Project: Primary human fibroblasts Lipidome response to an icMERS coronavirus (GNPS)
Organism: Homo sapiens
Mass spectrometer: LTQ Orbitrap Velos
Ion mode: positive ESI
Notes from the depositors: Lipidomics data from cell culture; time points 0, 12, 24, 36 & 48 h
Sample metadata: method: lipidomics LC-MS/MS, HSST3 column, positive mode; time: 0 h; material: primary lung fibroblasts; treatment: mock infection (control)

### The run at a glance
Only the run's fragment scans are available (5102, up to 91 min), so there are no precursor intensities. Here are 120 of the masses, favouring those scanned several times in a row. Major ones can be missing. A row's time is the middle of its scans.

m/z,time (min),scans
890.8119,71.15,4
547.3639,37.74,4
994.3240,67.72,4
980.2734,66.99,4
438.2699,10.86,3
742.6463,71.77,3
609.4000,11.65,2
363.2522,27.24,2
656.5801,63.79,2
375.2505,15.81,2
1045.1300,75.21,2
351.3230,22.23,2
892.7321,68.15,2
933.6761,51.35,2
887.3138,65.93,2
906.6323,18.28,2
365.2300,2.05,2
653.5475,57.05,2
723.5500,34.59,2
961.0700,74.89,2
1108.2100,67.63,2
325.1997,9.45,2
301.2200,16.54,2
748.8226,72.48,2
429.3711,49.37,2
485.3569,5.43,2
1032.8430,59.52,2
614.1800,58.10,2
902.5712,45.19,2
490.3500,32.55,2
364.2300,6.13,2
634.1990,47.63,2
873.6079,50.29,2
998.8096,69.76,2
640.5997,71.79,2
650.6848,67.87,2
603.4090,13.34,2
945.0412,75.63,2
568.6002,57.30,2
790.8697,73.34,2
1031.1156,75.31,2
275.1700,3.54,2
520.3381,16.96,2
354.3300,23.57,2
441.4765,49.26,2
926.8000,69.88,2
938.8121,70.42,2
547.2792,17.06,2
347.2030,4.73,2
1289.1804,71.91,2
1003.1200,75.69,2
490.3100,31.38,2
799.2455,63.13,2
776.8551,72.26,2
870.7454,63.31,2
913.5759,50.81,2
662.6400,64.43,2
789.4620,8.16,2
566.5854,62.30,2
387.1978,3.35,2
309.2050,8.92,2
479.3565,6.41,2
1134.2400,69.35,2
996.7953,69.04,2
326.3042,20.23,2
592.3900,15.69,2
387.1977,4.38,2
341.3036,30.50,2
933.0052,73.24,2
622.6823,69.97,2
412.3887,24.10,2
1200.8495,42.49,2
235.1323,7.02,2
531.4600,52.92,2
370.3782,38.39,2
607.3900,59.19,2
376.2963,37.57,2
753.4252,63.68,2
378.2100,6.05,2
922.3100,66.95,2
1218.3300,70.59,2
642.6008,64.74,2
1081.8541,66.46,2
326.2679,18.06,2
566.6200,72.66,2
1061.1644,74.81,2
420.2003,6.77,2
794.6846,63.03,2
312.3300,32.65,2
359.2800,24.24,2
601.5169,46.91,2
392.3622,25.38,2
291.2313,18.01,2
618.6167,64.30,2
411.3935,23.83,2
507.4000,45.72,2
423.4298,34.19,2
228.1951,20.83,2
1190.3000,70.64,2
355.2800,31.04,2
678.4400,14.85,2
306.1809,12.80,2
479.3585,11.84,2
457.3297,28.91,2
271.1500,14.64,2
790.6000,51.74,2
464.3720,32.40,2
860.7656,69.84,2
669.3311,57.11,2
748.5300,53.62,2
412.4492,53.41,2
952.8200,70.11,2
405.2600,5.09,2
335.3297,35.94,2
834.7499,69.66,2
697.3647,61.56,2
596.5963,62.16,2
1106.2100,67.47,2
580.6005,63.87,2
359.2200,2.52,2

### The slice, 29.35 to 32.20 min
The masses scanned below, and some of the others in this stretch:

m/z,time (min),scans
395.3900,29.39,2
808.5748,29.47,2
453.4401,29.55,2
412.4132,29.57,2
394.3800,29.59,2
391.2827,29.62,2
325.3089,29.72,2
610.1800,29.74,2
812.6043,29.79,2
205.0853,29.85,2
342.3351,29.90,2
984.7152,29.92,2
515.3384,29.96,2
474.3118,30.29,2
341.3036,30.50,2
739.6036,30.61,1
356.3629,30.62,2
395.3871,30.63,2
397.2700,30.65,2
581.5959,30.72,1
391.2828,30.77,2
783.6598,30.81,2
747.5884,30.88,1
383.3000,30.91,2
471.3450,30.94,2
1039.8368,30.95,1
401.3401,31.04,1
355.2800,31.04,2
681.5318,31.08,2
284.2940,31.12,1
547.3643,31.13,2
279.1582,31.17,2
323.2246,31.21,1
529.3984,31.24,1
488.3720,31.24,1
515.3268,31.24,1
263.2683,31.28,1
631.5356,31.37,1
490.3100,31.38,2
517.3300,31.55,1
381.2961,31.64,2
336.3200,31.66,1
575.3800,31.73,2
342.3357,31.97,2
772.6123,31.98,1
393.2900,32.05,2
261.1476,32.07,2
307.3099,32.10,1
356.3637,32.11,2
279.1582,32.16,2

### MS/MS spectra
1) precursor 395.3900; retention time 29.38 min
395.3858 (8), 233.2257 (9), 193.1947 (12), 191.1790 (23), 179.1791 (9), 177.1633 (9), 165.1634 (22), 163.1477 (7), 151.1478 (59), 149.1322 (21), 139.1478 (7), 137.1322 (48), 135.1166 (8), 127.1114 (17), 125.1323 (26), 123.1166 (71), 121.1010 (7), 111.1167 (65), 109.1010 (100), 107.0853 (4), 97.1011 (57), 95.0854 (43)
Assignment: C26H51O2+; most likely C26H50O2 as [M+H]+. No structure assigned. Confidence 0.81.
Annotated peaks:
- 395.3858 C26H51O2+ (precursor)
- 193.1947 C14H25+
- 191.1790 C14H23+
- 179.1791 C13H23+
- 177.1633 C13H21+
- 165.1634 C12H21+
- 163.1477 C12H19+
- 151.1478 C11H19+
- 149.1322 C11H17+
- 139.1478 C10H19+
- 137.1322 C10H17+
- 135.1166 C10H15+
- 127.1114 C8H15O+
- 125.1323 C9H17+
- 123.1166 C9H15+
- 121.1010 C9H13+
- 111.1167 C8H15+
- 109.1010 C8H13+
- 107.0853 C8H11+
- 97.1011 C7H13+
- 95.0854 C7H11+

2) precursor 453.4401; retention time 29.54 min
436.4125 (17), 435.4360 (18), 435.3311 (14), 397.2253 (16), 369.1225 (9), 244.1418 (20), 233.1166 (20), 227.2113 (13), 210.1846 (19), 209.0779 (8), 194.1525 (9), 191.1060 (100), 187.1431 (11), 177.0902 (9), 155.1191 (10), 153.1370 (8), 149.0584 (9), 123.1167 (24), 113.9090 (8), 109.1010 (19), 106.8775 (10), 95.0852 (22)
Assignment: Tentative composition C28H57N2O2+. A better scan would help confirm this.

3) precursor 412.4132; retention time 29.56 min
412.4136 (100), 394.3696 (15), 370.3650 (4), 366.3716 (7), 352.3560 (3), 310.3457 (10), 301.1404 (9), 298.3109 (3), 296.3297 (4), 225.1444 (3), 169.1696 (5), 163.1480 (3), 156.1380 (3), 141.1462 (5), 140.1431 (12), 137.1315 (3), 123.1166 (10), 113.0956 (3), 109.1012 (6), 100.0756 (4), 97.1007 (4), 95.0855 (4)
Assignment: Tentative composition C26H54NO2+. A better scan would help confirm this. Confidence 0.86.
Annotated peaks:
- 412.4136 C26H54NO2+ (precursor)
- 370.3650 C23H48NO2+ (C3H6 lost)
- 366.3716 C24H48NO+ (C2H6O lost)
- 352.3560 C23H46NO+ (C3H8O lost)
- 310.3457 C21H44N+ (C5H10O2 lost)
- 298.3109 C19H40NO+ (C7H14O lost)
- 296.3297 C20H42N+ (C6H12O2 lost)
- 163.1480 C12H19+
- 156.1380 C9H18NO+
- 137.1315 C10H17+
- 123.1166 C9H15+
- 113.0956 C7H13O+
- 109.1012 C8H13+
- 97.1007 C7H13+
- 95.0855 C7H11+

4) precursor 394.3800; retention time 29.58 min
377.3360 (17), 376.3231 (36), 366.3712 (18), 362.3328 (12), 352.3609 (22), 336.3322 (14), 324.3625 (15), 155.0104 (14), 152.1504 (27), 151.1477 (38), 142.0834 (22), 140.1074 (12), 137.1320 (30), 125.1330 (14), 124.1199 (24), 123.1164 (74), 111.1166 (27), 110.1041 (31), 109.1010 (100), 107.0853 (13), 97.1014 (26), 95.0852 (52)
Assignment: Low-mass fragments fit 151.1477 C11H19+, 140.1074 C8H14NO+, 137.1320 C10H17+, 125.1330 C9H17+, 123.1164 C9H15+, 111.1166 C8H15+, 109.1010 C8H13+, 107.0853 C8H11+, 97.1014 C7H13+, 95.0852 C7H11+.

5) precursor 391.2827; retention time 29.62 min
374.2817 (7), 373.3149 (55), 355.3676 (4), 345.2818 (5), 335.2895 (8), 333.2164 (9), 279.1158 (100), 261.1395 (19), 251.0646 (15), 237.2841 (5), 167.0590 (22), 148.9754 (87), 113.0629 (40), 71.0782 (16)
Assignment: Tentative composition C24H39O4+. Some main peaks are unassigned, so the spectrum may be mixed.

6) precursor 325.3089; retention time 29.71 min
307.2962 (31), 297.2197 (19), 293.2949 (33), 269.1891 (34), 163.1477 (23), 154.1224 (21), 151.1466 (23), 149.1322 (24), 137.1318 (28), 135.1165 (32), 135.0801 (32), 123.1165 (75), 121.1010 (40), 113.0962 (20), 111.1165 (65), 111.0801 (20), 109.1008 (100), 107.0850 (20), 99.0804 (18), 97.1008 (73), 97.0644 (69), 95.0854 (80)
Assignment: C21H41O2+; most likely C21H40O2 as [M+H]+. No structure assigned. Confidence 0.87.
Annotated peaks:
- 163.1477 C12H19+
- 149.1322 C11H17+
- 137.1318 C10H17+ (C11H24O2 lost)
- 135.1165 C10H15+
- 123.1165 C9H15+
- 121.1010 C9H13+
- 113.0962 C7H13O+
- 111.1165 C8H15+
- 111.0801 C7H11O+
- 109.1008 C8H13+
- 107.0850 C8H11+
- 99.0804 C6H11O+
- 97.1008 C7H13+
- 97.0644 C6H9O+
- 95.0854 C7H11+

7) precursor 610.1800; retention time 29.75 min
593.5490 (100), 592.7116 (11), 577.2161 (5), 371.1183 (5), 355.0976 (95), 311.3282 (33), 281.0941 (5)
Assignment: Reads as siloxane background ion. A better scan would help confirm this. Confidence 0.93.

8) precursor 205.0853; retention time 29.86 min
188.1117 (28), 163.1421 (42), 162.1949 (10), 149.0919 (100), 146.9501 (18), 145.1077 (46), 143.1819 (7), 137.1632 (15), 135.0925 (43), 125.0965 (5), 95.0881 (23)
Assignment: Ion formula C12H13O3+; adduct and structure open. A better scan would help confirm this. Some main peaks are unassigned, so the spectrum may be mixed.

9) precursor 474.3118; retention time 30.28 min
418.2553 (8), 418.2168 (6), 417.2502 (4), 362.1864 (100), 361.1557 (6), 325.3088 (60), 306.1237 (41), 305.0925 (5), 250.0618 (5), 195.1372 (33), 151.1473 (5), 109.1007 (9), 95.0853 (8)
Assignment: Low-mass fragments fit 109.1007 C8H13+, 95.0853 C7H11+.

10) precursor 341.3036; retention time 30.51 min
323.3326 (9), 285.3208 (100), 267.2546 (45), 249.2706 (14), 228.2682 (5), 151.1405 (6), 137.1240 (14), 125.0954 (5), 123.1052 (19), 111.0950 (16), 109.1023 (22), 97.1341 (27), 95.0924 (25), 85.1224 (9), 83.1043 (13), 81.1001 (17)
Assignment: Tentative composition C21H41O3+. A better scan would help confirm this. Some main peaks are unassigned, so the spectrum may be mixed.

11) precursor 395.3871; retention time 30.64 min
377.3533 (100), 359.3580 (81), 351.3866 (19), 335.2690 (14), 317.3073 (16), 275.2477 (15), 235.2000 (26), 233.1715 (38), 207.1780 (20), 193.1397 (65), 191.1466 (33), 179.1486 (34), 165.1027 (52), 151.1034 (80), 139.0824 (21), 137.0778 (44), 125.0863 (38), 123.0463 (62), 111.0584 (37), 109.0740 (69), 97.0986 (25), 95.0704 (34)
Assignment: Ion formula C26H51O2+; adduct and structure open. A better scan would help confirm this. Some main peaks are unassigned, so the spectrum may be mixed.

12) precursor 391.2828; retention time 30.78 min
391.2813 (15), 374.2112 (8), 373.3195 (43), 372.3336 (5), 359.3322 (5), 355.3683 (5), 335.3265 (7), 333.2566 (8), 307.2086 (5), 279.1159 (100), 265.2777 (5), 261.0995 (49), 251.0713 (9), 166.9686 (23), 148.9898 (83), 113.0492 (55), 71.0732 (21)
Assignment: Tentative composition C24H39O4+. A better scan would help confirm this. Some main peaks are unassigned, so the spectrum may be mixed.

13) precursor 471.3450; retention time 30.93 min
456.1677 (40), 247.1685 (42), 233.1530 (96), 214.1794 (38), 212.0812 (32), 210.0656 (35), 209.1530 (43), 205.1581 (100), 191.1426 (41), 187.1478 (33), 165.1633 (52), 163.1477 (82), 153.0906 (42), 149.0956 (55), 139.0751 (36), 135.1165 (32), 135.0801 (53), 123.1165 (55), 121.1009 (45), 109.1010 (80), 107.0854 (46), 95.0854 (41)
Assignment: C30H47O4+; most likely C30H46O4 as [M+H]+. No structure assigned. Confidence 0.78.
Annotated peaks:
- 247.1685 C16H23O2+
- 233.1530 C15H21O2+
- 210.0656 C14H10O2+•
- 209.1530 C13H21O2+
- 205.1581 C14H21O+
- 191.1426 C13H19O+
- 187.1478 C14H19+
- 165.1633 C12H21+
- 163.1477 C12H19+
- 153.0906 C9H13O2+
- 149.0956 C10H13O+
- 139.0751 C8H11O2+
- 135.1165 C10H15+
- 135.0801 C9H11O+
- 123.1165 C9H15+
- 121.1009 C9H13+
- 109.1010 C8H13+
- 107.0854 C8H11+
- 95.0854 C7H11+

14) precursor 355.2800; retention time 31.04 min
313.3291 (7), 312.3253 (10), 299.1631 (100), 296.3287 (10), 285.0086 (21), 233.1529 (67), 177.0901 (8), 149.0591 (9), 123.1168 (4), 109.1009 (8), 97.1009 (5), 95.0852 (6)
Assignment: Low-mass fragments fit 109.1009 C8H13+, 97.1009 C7H13+, 95.0852 C7H11+.

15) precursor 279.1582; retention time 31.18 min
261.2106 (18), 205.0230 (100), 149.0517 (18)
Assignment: Ion formula C16H23O4+; adduct and structure open. A better scan would help confirm this. Some main peaks are unassigned, so the spectrum may be mixed.

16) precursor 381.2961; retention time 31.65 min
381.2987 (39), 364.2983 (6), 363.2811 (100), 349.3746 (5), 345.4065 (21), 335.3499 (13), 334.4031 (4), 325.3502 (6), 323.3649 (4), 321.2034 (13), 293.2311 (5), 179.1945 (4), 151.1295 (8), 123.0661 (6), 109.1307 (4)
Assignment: Tentative composition C21H42NaO4+. A better scan would help confirm this.

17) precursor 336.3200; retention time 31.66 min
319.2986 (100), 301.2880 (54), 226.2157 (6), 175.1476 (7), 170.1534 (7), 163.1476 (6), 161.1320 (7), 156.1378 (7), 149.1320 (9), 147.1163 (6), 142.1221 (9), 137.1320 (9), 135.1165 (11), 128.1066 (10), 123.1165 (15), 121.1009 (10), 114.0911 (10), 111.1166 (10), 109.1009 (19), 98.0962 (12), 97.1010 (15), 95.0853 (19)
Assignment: Low-mass fragments fit 135.1165 C10H15+, 123.1165 C9H15+, 121.1009 C9H13+, 111.1166 C8H15+, 109.1009 C8H13+, 98.0962 C6H12N+, 97.1010 C7H13+, 95.0853 C7H11+.

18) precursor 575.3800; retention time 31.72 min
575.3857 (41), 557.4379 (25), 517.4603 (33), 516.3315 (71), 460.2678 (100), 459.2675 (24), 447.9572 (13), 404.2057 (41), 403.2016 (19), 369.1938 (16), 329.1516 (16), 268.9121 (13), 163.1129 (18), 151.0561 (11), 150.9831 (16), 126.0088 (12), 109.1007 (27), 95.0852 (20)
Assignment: Low-mass fragments fit 109.1007 C8H13+, 95.0852 C7H11+.

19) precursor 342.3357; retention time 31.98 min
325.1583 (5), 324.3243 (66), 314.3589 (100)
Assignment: Tentative composition C21H44NO2+. Some main peaks are unassigned, so the spectrum may be mixed.

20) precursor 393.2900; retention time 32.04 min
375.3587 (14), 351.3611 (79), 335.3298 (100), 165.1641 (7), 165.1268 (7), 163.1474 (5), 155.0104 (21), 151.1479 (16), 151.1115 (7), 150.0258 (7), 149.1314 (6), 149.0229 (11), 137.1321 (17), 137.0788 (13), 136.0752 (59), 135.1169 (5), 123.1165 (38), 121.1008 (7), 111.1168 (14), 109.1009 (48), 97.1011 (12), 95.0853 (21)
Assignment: Low-mass fragments fit 165.1641 C12H21+, 163.1474 C12H19+, 151.1479 C11H19+, 149.1314 C11H17+, 137.1321 C10H17+, 135.1169 C10H15+, 123.1165 C9H15+, 121.1008 C9H13+, 111.1168 C8H15+, 109.1009 C8H13+, 97.1011 C7H13+, 95.0853 C7H11+.

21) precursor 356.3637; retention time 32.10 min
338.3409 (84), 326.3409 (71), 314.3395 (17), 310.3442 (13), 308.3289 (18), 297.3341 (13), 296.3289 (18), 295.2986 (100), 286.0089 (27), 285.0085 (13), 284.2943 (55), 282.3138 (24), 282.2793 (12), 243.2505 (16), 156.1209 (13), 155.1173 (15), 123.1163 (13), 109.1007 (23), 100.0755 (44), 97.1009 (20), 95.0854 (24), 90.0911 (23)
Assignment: Low-mass fragments fit 123.1163 C9H15+, 109.1007 C8H13+, 97.1009 C7H13+, 95.0854 C7H11+, 90.0911 C4H12NO+.

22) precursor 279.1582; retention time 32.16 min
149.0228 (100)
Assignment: Tentatively Dibutyl phthalate, CCCCOC(=O)c1ccccc1C(=O)OCCCC or a related isomer (C16H22O4, [M+H]+). Confidence 0.52.
Annotated peaks:
- 149.0228 C8H5O3+ (C8H18O lost)

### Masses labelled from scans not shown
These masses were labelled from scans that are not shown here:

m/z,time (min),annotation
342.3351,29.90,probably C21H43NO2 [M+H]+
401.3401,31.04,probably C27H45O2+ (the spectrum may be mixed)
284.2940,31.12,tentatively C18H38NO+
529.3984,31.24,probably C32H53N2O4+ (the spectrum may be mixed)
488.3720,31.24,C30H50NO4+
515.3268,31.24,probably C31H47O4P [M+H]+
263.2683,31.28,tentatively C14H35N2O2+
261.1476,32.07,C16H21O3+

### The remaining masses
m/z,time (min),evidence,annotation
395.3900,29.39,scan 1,probably C26H50O2 [M+H]+
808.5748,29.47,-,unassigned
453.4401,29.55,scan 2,tentatively C28H57N2O2+
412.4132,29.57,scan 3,tentatively C26H54NO2+
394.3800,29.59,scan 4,unassigned
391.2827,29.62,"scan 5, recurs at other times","tentatively C24H39O4+ (the spectrum may be mixed) (perhaps background, or a peak's tail)"
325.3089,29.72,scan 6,probably C21H40O2 [M+H]+
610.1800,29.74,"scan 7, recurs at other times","probably a siloxane background ion (perhaps background, or a peak's tail)"
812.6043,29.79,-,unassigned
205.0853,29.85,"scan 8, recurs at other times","probably C12H13O3+ (the spectrum may be mixed) (perhaps background, or a peak's tail)"
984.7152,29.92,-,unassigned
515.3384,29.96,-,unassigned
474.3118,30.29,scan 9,unassigned
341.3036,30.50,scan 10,tentatively C21H41O3+ (the spectrum may be mixed)
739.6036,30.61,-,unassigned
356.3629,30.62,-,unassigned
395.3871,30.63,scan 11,probably C26H51O2+ (the spectrum may be mixed)
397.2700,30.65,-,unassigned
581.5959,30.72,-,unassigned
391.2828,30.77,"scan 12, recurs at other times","tentatively C24H39O4+ (the spectrum may be mixed) (perhaps background, or a peak's tail)"
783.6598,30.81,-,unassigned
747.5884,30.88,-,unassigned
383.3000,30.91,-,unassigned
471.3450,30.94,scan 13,probably C30H46O4 [M+H]+
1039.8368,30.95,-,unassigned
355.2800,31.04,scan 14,unassigned
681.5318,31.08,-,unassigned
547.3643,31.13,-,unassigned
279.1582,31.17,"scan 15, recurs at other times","probably C16H23O4+ (the spectrum may be mixed) (perhaps background, or a peak's tail)"
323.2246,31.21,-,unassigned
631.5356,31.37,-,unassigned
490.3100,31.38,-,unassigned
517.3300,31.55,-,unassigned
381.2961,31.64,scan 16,tentatively C21H42NaO4+
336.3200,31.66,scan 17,unassigned
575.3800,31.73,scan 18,unassigned
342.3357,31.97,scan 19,tentatively C21H44NO2+ (the spectrum may be mixed)
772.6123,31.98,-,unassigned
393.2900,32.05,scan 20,unassigned
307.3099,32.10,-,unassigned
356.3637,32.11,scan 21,unassigned
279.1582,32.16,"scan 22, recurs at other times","tentatively Dibutyl phthalate or an isomer, C16H22O4 [M+H]+, usually a lab contaminant (perhaps background, or a peak's tail)"